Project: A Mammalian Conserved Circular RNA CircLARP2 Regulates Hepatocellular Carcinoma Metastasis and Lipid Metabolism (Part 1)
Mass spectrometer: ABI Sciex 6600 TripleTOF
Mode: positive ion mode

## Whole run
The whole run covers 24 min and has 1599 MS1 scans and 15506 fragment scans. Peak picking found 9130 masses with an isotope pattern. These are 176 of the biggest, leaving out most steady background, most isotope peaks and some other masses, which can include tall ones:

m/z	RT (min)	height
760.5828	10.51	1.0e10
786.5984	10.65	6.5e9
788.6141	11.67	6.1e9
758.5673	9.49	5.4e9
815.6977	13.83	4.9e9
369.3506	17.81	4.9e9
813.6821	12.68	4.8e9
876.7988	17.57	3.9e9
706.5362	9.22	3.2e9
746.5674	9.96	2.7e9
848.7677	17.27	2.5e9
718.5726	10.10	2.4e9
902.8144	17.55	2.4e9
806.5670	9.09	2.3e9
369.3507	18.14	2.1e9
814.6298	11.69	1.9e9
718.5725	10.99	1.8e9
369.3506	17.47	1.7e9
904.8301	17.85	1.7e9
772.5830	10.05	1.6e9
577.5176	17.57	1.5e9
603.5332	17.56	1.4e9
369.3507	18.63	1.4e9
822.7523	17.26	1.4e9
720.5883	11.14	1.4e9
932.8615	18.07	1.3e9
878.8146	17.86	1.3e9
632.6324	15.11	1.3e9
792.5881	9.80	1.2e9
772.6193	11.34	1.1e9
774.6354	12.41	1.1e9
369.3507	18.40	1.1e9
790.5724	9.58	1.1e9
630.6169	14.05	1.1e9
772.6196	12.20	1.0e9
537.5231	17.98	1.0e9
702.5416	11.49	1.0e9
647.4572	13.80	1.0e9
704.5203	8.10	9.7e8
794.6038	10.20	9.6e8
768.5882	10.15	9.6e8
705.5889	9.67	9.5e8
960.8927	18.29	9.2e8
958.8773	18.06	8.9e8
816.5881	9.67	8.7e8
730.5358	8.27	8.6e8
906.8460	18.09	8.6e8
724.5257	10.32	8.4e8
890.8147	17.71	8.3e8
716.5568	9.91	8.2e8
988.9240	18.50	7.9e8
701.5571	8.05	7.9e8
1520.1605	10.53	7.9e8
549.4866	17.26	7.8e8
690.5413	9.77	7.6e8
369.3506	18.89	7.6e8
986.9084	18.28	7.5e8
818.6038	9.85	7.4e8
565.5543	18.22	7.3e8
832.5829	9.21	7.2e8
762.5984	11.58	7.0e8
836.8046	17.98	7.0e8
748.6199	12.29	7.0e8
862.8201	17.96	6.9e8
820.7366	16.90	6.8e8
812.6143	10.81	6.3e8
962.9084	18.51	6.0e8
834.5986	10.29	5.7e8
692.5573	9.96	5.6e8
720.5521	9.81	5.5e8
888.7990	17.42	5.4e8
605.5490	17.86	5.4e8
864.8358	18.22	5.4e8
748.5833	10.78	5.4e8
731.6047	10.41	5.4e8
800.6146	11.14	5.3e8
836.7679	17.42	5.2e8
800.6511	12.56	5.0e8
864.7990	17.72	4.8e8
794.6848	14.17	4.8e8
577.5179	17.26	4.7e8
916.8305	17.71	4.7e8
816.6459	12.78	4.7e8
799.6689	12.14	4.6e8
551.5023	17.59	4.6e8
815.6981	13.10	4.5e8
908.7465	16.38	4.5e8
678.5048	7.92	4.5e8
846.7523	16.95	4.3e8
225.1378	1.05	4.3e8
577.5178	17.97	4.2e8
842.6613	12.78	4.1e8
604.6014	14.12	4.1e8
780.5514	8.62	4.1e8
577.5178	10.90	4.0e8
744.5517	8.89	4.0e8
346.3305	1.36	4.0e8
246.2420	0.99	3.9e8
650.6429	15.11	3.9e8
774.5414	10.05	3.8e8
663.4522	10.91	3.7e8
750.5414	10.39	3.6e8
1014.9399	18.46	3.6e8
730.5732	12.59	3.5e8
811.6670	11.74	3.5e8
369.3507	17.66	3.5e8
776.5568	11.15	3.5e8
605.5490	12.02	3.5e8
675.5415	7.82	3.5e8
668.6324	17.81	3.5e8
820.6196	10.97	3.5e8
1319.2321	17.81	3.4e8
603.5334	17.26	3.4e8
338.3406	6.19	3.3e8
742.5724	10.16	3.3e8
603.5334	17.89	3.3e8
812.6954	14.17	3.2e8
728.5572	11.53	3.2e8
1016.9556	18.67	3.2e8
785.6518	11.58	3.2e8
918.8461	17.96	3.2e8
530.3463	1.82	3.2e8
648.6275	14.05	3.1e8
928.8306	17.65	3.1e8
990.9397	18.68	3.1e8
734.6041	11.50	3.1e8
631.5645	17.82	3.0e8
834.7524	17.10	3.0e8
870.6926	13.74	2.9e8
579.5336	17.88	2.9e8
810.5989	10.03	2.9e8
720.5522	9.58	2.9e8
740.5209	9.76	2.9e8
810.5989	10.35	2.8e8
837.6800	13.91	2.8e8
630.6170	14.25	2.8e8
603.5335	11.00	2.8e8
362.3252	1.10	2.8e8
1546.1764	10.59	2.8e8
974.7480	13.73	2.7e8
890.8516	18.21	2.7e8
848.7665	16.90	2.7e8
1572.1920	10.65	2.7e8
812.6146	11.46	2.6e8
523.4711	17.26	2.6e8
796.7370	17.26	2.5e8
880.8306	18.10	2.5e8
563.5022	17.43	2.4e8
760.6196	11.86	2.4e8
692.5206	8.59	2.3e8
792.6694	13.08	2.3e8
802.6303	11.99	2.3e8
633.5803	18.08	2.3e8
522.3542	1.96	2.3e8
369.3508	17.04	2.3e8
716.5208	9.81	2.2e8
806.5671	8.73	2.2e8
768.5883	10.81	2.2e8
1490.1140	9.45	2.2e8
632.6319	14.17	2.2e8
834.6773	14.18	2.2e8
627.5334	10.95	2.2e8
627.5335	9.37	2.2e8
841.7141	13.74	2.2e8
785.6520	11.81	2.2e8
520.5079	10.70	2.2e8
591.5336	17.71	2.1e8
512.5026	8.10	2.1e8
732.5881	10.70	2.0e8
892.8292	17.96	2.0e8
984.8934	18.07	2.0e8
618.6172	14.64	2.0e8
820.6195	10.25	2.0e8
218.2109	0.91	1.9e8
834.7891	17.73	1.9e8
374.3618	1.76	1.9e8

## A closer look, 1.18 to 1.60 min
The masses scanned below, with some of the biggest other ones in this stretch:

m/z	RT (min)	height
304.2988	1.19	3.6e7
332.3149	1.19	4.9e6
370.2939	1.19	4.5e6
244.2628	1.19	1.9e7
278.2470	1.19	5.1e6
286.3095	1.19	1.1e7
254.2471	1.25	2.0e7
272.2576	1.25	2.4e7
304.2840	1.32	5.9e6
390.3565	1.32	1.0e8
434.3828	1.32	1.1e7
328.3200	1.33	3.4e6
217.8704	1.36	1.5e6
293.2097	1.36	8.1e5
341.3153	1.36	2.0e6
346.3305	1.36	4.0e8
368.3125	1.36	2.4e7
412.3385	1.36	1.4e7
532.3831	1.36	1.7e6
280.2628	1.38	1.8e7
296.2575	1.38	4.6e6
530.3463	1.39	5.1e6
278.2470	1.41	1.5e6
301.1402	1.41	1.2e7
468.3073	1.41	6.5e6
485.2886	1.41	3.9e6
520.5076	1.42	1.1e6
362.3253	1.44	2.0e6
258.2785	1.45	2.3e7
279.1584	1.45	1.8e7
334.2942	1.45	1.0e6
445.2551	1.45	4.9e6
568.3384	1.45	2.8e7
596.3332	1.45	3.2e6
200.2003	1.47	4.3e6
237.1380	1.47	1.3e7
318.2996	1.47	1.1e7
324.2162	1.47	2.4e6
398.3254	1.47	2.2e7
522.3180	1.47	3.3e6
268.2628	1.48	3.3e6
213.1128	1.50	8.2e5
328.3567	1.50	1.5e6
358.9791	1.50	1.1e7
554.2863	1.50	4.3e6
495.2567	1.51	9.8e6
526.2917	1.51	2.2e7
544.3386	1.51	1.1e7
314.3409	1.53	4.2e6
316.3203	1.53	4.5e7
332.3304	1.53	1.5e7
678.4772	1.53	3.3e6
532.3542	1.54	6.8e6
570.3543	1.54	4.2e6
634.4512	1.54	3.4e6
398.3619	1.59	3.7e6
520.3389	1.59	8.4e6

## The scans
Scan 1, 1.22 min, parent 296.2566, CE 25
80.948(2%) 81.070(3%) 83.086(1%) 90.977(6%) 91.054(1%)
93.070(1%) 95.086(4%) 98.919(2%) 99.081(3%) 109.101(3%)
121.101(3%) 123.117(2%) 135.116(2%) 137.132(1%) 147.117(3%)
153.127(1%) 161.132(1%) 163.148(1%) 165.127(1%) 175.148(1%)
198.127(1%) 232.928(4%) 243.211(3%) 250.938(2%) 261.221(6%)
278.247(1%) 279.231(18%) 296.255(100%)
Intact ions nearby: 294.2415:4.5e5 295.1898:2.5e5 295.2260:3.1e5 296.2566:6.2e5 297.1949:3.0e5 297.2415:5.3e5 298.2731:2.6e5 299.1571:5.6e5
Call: Losses from the precursor: NH3 to 279.231, H2O + NH3 to 261.221. Fragments with one fitting formula: 165.127 C11H17O+, 163.148 C12H19+, 135.116 C10H15+, 123.117 C9H15+, 121.101 C9H13+, 109.101 C8H13+, 99.081 C6H11O+, 95.086 C7H11+, 93.070 C7H9+, 91.054 C7H7+, 83.086 C6H11+, 81.070 C6H9+.

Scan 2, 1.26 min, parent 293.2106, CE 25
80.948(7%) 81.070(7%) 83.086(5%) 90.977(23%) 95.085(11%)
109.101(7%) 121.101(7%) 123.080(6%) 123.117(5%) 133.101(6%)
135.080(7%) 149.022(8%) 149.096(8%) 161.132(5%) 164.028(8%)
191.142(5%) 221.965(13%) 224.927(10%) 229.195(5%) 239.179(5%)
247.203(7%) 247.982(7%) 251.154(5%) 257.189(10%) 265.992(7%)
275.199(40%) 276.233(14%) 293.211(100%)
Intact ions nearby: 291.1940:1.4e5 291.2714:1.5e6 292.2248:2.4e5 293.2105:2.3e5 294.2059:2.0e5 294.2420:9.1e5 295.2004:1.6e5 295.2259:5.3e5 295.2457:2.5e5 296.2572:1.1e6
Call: The ion is C18H29O3+.

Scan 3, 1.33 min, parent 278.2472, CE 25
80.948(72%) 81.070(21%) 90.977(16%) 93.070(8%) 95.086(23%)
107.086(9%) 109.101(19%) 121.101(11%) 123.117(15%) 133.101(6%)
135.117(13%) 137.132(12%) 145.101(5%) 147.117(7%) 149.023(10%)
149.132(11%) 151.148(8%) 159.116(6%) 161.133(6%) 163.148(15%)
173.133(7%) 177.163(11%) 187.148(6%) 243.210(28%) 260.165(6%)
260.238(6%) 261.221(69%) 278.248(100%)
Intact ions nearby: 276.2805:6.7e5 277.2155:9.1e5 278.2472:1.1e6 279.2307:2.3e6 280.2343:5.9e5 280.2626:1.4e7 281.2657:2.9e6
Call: The ion is C18H32NO+. (p = 0.96).
Annotated peaks: 278.248 C18H32NO+ (precursor) | 261.221 C18H29O+ (loss of NH3) | 260.238 C18H30N+ (loss of H2O) | 243.210 C18H27+ (loss of H2O + NH3) | 177.163 C13H21+ | 163.148 C12H19+ | 161.133 C12H17+ | 151.148 C11H19+ | 149.132 C11H17+ | 147.117 C11H15+ | 145.101 C11H13+ | 137.132 C10H17+ | 135.117 C10H15+ | 133.101 C10H13+ | 123.117 C9H15+ | 121.101 C9H13+ | 109.101 C8H13+ | 107.086 C8H11+ | 95.086 C7H11+ | 93.070 C7H9+ | 81.070 C6H9+

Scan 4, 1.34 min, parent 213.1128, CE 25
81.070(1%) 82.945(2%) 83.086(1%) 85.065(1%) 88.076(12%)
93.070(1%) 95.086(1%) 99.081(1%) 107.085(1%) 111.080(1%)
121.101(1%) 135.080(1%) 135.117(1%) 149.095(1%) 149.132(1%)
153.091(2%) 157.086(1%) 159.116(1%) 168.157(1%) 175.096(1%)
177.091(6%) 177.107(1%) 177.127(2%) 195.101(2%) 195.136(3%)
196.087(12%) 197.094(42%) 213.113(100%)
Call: Ion C12H13N4+, likely [M+H]+ of C12H12N4; structure open. (p = 0.86).
Annotated peaks: 213.113 C12H13N4+ (precursor) | 197.094 C12H11N3+• | 196.087 C12H10N3+ (loss of NH3)
Ranked candidates for C12H12N4 [M+H]+: carbazole-3,6,9-triamine, Nc1ccc2c(c1)c1cc(N)ccc1n2N, p=0.12 | carbazole-2,7,9-triamine, Nc1ccc2c3ccc(N)cc3n(N)c2c1, p=0.10 | 5,10-dihydrophenazine-2,8-diamine, Nc1ccc2c(c1)Nc1cc(N)ccc1N2, p=0.05 | biphenylene-2,3,6,7-tetramine, Nc1cc2c(cc1N)-c1cc(N)c(N)cc1-2, p=0.05 | something else, p=0.68

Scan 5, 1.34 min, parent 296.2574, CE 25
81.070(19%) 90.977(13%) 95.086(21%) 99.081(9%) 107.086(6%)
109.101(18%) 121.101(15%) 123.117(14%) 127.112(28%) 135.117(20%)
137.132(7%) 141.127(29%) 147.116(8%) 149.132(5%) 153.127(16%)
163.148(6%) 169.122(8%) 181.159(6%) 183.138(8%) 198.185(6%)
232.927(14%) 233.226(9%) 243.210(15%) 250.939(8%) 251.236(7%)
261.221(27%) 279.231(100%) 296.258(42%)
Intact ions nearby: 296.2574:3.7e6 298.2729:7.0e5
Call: The ion is C18H34NO2+. (p = 1.00).
Annotated peaks: 296.258 C18H34NO2+ (precursor) | 279.231 C18H31O2+ (loss of NH3) | 261.221 C18H29O+ (loss of H2O + NH3) | 251.236 C17H31O+ (loss of CH3NO) | 243.210 C18H27+ (loss of 2 H2O + NH3) | 233.226 C17H29+ (loss of CH5NO2) | 198.185 C12H24NO+ (loss of C6H10O) | 183.138 C11H19O2+ | 181.159 C12H21O+ | 169.122 C10H17O2+ | 163.148 C12H19+ | 153.127 C10H17O+ | 149.132 C11H17+ | 147.116 C11H15+ | 141.127 C9H17O+ | 137.132 C10H17+ | 135.117 C10H15+ | 127.112 C8H15O+ | 123.117 C9H15+ | 121.101 C9H13+ | 109.101 C8H13+ | 107.086 C8H11+ | 99.081 C6H11O+ | 95.086 C7H11+ | 81.070 C6H9+

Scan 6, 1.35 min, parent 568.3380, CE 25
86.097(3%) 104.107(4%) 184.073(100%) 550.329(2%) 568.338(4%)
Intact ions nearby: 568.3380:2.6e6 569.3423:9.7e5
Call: Likely the lipid LPC 22:6 (C30H50NO7P, [M+H]+). (p = 0.84).
Annotated peaks: 568.338 C30H51NO7P+ (precursor) | 184.073 C5H15NO4P+ | 104.107 C5H14NO+

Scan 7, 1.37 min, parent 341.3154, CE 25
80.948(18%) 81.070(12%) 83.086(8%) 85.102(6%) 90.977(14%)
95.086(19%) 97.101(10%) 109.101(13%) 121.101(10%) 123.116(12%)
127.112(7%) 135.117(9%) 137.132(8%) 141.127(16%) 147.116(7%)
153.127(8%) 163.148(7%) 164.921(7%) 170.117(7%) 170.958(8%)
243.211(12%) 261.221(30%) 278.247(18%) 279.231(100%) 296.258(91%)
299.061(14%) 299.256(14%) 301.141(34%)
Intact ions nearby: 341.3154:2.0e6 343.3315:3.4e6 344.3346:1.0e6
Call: Tentative composition C20H41N2O2+. This ion alone may not settle the call. Much of the strong signal is not assigned to this ion.

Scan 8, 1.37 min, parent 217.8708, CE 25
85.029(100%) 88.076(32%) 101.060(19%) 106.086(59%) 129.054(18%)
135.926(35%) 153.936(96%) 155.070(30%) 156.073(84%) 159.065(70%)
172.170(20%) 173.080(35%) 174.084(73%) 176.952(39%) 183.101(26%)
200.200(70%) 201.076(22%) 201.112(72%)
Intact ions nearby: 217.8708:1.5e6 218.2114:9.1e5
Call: No confident match or formula.

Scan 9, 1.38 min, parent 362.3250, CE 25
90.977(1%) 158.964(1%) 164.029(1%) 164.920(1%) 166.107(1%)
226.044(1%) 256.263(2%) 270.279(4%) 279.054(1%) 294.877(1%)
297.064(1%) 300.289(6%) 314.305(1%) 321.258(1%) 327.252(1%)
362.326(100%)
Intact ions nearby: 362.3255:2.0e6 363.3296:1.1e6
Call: Unassigned.

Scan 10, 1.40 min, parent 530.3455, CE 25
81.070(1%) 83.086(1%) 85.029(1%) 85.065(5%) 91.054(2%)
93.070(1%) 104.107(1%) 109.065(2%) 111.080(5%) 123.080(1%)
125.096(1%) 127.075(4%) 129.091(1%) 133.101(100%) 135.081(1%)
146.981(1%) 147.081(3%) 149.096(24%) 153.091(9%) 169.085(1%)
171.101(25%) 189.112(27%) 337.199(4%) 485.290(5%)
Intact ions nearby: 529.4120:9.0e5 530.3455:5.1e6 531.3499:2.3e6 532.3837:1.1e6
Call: Ion C31H48NO6+, likely [M+NH4]+ of C31H44O6; structure open. (p = 0.89). Class: Benzene and substituted derivatives.
Annotated peaks: 485.290 C29H41O6+ (loss of C2H7N) | 189.112 C9H17O4+ | 171.101 C9H15O3+ | 153.091 C9H13O2+ | 149.096 C10H13O+ | 133.101 C10H13+ | 111.080 C7H11O+ | 85.065 C5H9O+

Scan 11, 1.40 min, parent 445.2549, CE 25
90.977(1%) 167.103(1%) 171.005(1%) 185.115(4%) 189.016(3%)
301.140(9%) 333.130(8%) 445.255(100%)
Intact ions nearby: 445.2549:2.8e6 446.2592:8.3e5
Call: Ion C24H38NaO6+, likely [M+Na]+ of C24H38O6; structure open. (p = 0.99).
Annotated peaks: 445.255 C24H38NaO6+ (precursor) | 301.140 C16H22NaO4+ | 189.016 C8H6NaO4+ | 185.115 C8H18NaO3+

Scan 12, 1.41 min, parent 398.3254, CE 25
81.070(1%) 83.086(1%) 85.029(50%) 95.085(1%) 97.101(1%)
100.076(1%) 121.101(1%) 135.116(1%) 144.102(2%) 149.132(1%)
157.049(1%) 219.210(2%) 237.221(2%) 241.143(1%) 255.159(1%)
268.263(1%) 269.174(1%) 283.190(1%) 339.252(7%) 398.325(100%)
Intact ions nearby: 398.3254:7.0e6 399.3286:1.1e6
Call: Lipid: CAR 16:1 (C23H43NO4, [M+H]+). Double-bond position and branching are not determined.
Annotated peaks: 398.325 C23H44NO4+ (precursor) | 339.252 C20H35O4+ (loss of C3H9N) | 237.221 C16H29O+ | 85.029 C4H5O2+

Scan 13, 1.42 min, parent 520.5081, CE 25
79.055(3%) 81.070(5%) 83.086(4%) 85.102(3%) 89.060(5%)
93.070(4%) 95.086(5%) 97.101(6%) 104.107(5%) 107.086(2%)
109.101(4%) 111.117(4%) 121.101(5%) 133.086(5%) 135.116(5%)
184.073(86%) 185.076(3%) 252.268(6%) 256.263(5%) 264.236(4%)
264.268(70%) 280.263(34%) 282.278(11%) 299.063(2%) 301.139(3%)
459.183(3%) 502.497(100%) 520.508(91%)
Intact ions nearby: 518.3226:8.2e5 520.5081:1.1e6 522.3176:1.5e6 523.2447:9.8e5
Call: Cer 18:1;O2/16:0, C34H67NO3, [M+H-H2O]+; ceramide by its class-specific fragments. Double-bond positions are not determined.
Annotated peaks: 520.508 C34H66NO2+ (precursor) | 502.497 C34H64NO+ (loss of H2O) | 282.278 C18H36NO+ | 280.263 C18H34NO+ | 264.268 C18H34N+ | 256.263 C16H34NO+ | 252.268 C17H34N+ | 135.116 C10H15+ | 121.101 C9H13+ | 97.101 C7H13+ | 95.086 C7H11+ | 81.070 C6H9+

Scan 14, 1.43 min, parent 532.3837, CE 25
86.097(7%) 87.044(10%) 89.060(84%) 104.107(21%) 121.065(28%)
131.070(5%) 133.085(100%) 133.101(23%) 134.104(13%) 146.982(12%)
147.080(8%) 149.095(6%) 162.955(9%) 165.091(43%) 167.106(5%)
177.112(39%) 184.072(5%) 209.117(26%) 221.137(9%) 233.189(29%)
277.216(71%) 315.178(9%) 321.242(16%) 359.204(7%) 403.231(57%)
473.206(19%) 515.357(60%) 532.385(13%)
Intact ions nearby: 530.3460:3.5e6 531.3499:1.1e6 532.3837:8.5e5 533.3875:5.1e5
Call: The ion is C28H54NO8+. (p = 1.00). Class: Benzene and substituted derivatives.
Annotated peaks: 532.385 C28H54NO8+ (precursor) | 515.357 C28H51O8+ (loss of NH3) | 277.216 C18H29O2+ | 233.189 C16H25O+ | 209.117 C12H17O3+ | 165.091 C10H13O2+ | 149.095 C10H13O+ | 133.101 C10H13+ | 131.070 C6H11O3+ | 121.065 C8H9O+ | 87.044 C4H7O2+

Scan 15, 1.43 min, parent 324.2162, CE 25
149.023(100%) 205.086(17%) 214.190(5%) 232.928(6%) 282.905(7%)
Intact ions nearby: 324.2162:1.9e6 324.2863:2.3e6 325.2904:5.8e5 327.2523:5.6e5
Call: The ion is C18H30NO4+. (p = 0.98). Class: Benzene and substituted derivatives.
Annotated peaks: 149.023 C8H5O3+

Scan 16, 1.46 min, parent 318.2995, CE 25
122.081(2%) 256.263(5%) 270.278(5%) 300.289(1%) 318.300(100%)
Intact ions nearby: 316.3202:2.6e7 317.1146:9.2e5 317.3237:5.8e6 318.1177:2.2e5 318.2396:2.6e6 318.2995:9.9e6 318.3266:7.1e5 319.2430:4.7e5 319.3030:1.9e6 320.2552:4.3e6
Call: The ion is C18H40NO3+. (p = 0.99).
Annotated peaks: 318.300 C18H40NO3+ (precursor) | 300.289 C18H38NO2+ (loss of H2O) | 270.278 C17H36NO+ (loss of CH4O2) | 256.263 C16H34NO+ (loss of C2H6O2) | 122.081 C4H12NO3+

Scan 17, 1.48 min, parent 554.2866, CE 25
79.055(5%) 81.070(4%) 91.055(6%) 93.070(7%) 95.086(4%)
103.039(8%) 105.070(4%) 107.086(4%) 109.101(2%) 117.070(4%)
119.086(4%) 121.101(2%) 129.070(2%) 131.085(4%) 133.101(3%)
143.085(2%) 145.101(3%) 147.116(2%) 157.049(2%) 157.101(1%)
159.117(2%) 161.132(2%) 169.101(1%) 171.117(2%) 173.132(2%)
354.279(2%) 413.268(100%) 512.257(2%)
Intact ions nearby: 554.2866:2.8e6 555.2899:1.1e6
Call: Formula only (level 4): C28H36FN7O4, [M+H]+.
Annotated peaks: 131.085 C10H11+ | 119.086 C9H11+ | 103.039 C4H7O3+ | 95.086 C7H11+

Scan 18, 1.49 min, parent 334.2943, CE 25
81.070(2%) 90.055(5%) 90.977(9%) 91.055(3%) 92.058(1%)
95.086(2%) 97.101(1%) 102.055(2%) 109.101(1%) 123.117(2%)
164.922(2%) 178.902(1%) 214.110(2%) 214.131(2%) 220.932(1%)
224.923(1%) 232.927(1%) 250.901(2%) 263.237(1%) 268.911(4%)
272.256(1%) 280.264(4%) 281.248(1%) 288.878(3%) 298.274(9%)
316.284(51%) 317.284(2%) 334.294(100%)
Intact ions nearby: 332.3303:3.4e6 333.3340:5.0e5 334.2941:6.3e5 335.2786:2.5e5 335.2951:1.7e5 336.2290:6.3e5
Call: Ion C18H40NO4+, likely [M+H]+ of C18H39NO4; structure open. (p = 0.75).
Annotated peaks: 334.294 C18H40NO4+ (precursor) | 316.284 C18H38NO3+ (loss of H2O) | 298.274 C18H36NO2+ (loss of 2 H2O) | 280.264 C18H34NO+ (loss of 3 H2O) | 95.086 C7H11+ | 91.055 C7H7+ | 90.055 C3H8NO2+ | 81.070 C6H9+

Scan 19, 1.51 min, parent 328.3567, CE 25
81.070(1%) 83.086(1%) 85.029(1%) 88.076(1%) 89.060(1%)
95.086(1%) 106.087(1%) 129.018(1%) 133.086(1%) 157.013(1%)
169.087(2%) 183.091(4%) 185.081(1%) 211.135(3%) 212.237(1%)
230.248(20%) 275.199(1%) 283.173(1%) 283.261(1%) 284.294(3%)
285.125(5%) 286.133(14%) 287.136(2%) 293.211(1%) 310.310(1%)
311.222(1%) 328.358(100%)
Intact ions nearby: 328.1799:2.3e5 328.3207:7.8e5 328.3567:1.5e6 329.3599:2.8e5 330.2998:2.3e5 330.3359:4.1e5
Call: Tentative composition C21H46NO+.

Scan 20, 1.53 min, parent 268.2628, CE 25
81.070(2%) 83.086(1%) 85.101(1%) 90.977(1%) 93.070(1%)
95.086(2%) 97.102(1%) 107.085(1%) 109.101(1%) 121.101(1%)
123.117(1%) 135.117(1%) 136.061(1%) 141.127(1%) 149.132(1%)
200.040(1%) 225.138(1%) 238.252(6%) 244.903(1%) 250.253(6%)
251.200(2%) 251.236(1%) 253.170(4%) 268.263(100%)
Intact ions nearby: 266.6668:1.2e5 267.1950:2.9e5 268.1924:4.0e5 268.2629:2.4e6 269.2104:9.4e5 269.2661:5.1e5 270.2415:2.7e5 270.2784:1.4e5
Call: The ion is C17H34NO+. (p = 1.00).
Annotated peaks: 268.263 C17H34NO+ (precursor) | 250.253 C17H32N+ (loss of H2O) | 238.252 C16H32N+ (loss of CH2O) | 141.127 C9H17O+ | 135.117 C10H15+ | 123.117 C9H15+ | 121.101 C9H13+ | 109.101 C8H13+ | 107.085 C8H11+ | 97.102 C7H13+ | 95.086 C7H11+ | 93.070 C7H9+ | 85.101 C6H13+ | 83.086 C6H11+ | 81.070 C6H9+

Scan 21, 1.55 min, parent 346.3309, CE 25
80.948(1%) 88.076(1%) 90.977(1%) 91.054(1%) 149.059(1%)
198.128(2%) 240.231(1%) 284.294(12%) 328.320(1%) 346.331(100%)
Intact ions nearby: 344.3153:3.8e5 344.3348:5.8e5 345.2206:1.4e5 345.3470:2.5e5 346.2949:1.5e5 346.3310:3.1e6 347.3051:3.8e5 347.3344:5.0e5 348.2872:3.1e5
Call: The ion is C20H44NO3+. (p = 0.92).
Annotated peaks: 346.331 C20H44NO3+ (precursor) | 284.294 C18H38NO+ (loss of C2H6O2) | 91.054 C7H7+ | 88.076 C4H10NO+
Ranked candidates for C20H43NO3 [M+H]+: 2-[2-(2-hydroxyethoxy)ethyl-tetradecylamino]ethanol, CCCCCCCCCCCCCCN(CCO)CCOCCO, p=0.38 | something else, p=0.62

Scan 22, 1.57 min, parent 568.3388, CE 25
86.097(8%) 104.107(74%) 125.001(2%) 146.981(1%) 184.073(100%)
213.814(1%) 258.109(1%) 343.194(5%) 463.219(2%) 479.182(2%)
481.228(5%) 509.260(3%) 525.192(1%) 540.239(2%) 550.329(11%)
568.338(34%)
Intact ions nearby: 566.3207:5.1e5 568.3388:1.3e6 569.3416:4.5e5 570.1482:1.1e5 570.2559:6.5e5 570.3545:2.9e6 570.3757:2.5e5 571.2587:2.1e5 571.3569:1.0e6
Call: lysophosphatidylcholine; LPC 22:6; C30H50NO7P; [M+H]+.
Annotated peaks: 568.338 C30H51NO7P+ (precursor) | 550.329 C30H49NO6P+ (loss of H2O) | 184.073 C5H15NO4P+ | 104.107 C5H14NO+ | 86.097 C5H12N+

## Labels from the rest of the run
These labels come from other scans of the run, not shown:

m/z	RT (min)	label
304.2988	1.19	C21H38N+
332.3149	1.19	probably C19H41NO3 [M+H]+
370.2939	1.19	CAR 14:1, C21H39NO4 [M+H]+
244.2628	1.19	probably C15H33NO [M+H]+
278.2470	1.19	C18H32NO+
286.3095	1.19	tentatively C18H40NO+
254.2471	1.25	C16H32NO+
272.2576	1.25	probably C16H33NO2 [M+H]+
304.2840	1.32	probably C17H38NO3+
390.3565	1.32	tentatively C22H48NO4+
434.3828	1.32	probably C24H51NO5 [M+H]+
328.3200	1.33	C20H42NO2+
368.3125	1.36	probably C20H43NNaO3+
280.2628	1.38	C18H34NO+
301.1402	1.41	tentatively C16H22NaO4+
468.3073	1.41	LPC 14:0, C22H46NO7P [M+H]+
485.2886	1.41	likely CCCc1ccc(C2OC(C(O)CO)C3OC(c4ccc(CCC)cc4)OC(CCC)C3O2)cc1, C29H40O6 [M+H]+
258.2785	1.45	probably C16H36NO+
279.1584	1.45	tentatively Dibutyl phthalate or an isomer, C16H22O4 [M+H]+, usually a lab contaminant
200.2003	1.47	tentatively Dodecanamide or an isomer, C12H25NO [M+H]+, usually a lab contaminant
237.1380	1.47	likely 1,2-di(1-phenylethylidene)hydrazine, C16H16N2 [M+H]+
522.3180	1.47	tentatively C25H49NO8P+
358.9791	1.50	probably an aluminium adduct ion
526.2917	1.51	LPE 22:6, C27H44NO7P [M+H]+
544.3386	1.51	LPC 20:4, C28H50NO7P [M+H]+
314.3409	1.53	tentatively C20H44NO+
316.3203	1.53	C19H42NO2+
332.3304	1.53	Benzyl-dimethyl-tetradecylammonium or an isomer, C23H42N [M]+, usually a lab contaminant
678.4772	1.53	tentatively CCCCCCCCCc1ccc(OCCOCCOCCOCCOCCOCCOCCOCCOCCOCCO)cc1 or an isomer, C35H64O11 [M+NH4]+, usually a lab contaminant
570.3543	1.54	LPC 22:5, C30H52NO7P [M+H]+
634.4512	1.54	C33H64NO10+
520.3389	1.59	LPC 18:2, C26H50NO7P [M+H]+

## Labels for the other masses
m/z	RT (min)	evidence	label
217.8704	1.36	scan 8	unknown
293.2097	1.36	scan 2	probably C18H29O3+
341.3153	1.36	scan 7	tentatively C20H41N2O2+ (the spectrum may be mixed)
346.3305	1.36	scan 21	C20H44NO3+
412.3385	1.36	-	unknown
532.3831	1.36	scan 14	C28H54NO8+
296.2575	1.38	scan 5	C18H34NO2+
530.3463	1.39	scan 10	probably C31H44O6 [M+NH4]+
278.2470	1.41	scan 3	C18H32NO+
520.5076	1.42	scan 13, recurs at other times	Cer 18:1;O2/16:0, C34H67NO3 [M+H-H2O]+ (perhaps background, or a peak's tail)
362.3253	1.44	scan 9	unknown
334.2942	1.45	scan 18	probably C18H39NO4 [M+H]+
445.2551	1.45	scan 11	probably C24H38O6 [M+Na]+
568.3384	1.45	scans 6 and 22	likely LPC 22:6, C30H50NO7P [M+H]+
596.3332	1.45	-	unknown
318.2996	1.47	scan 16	C18H40NO3+
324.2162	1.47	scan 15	C18H30NO4+
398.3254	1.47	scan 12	CAR 16:1, C23H43NO4 [M+H]+
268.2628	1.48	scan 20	C17H34NO+
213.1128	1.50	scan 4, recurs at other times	probably C12H12N4 [M+H]+ (perhaps background, or a peak's tail)
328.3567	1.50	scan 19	tentatively C21H46NO+
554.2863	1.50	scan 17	probably C28H36FN7O4 [M+H]+
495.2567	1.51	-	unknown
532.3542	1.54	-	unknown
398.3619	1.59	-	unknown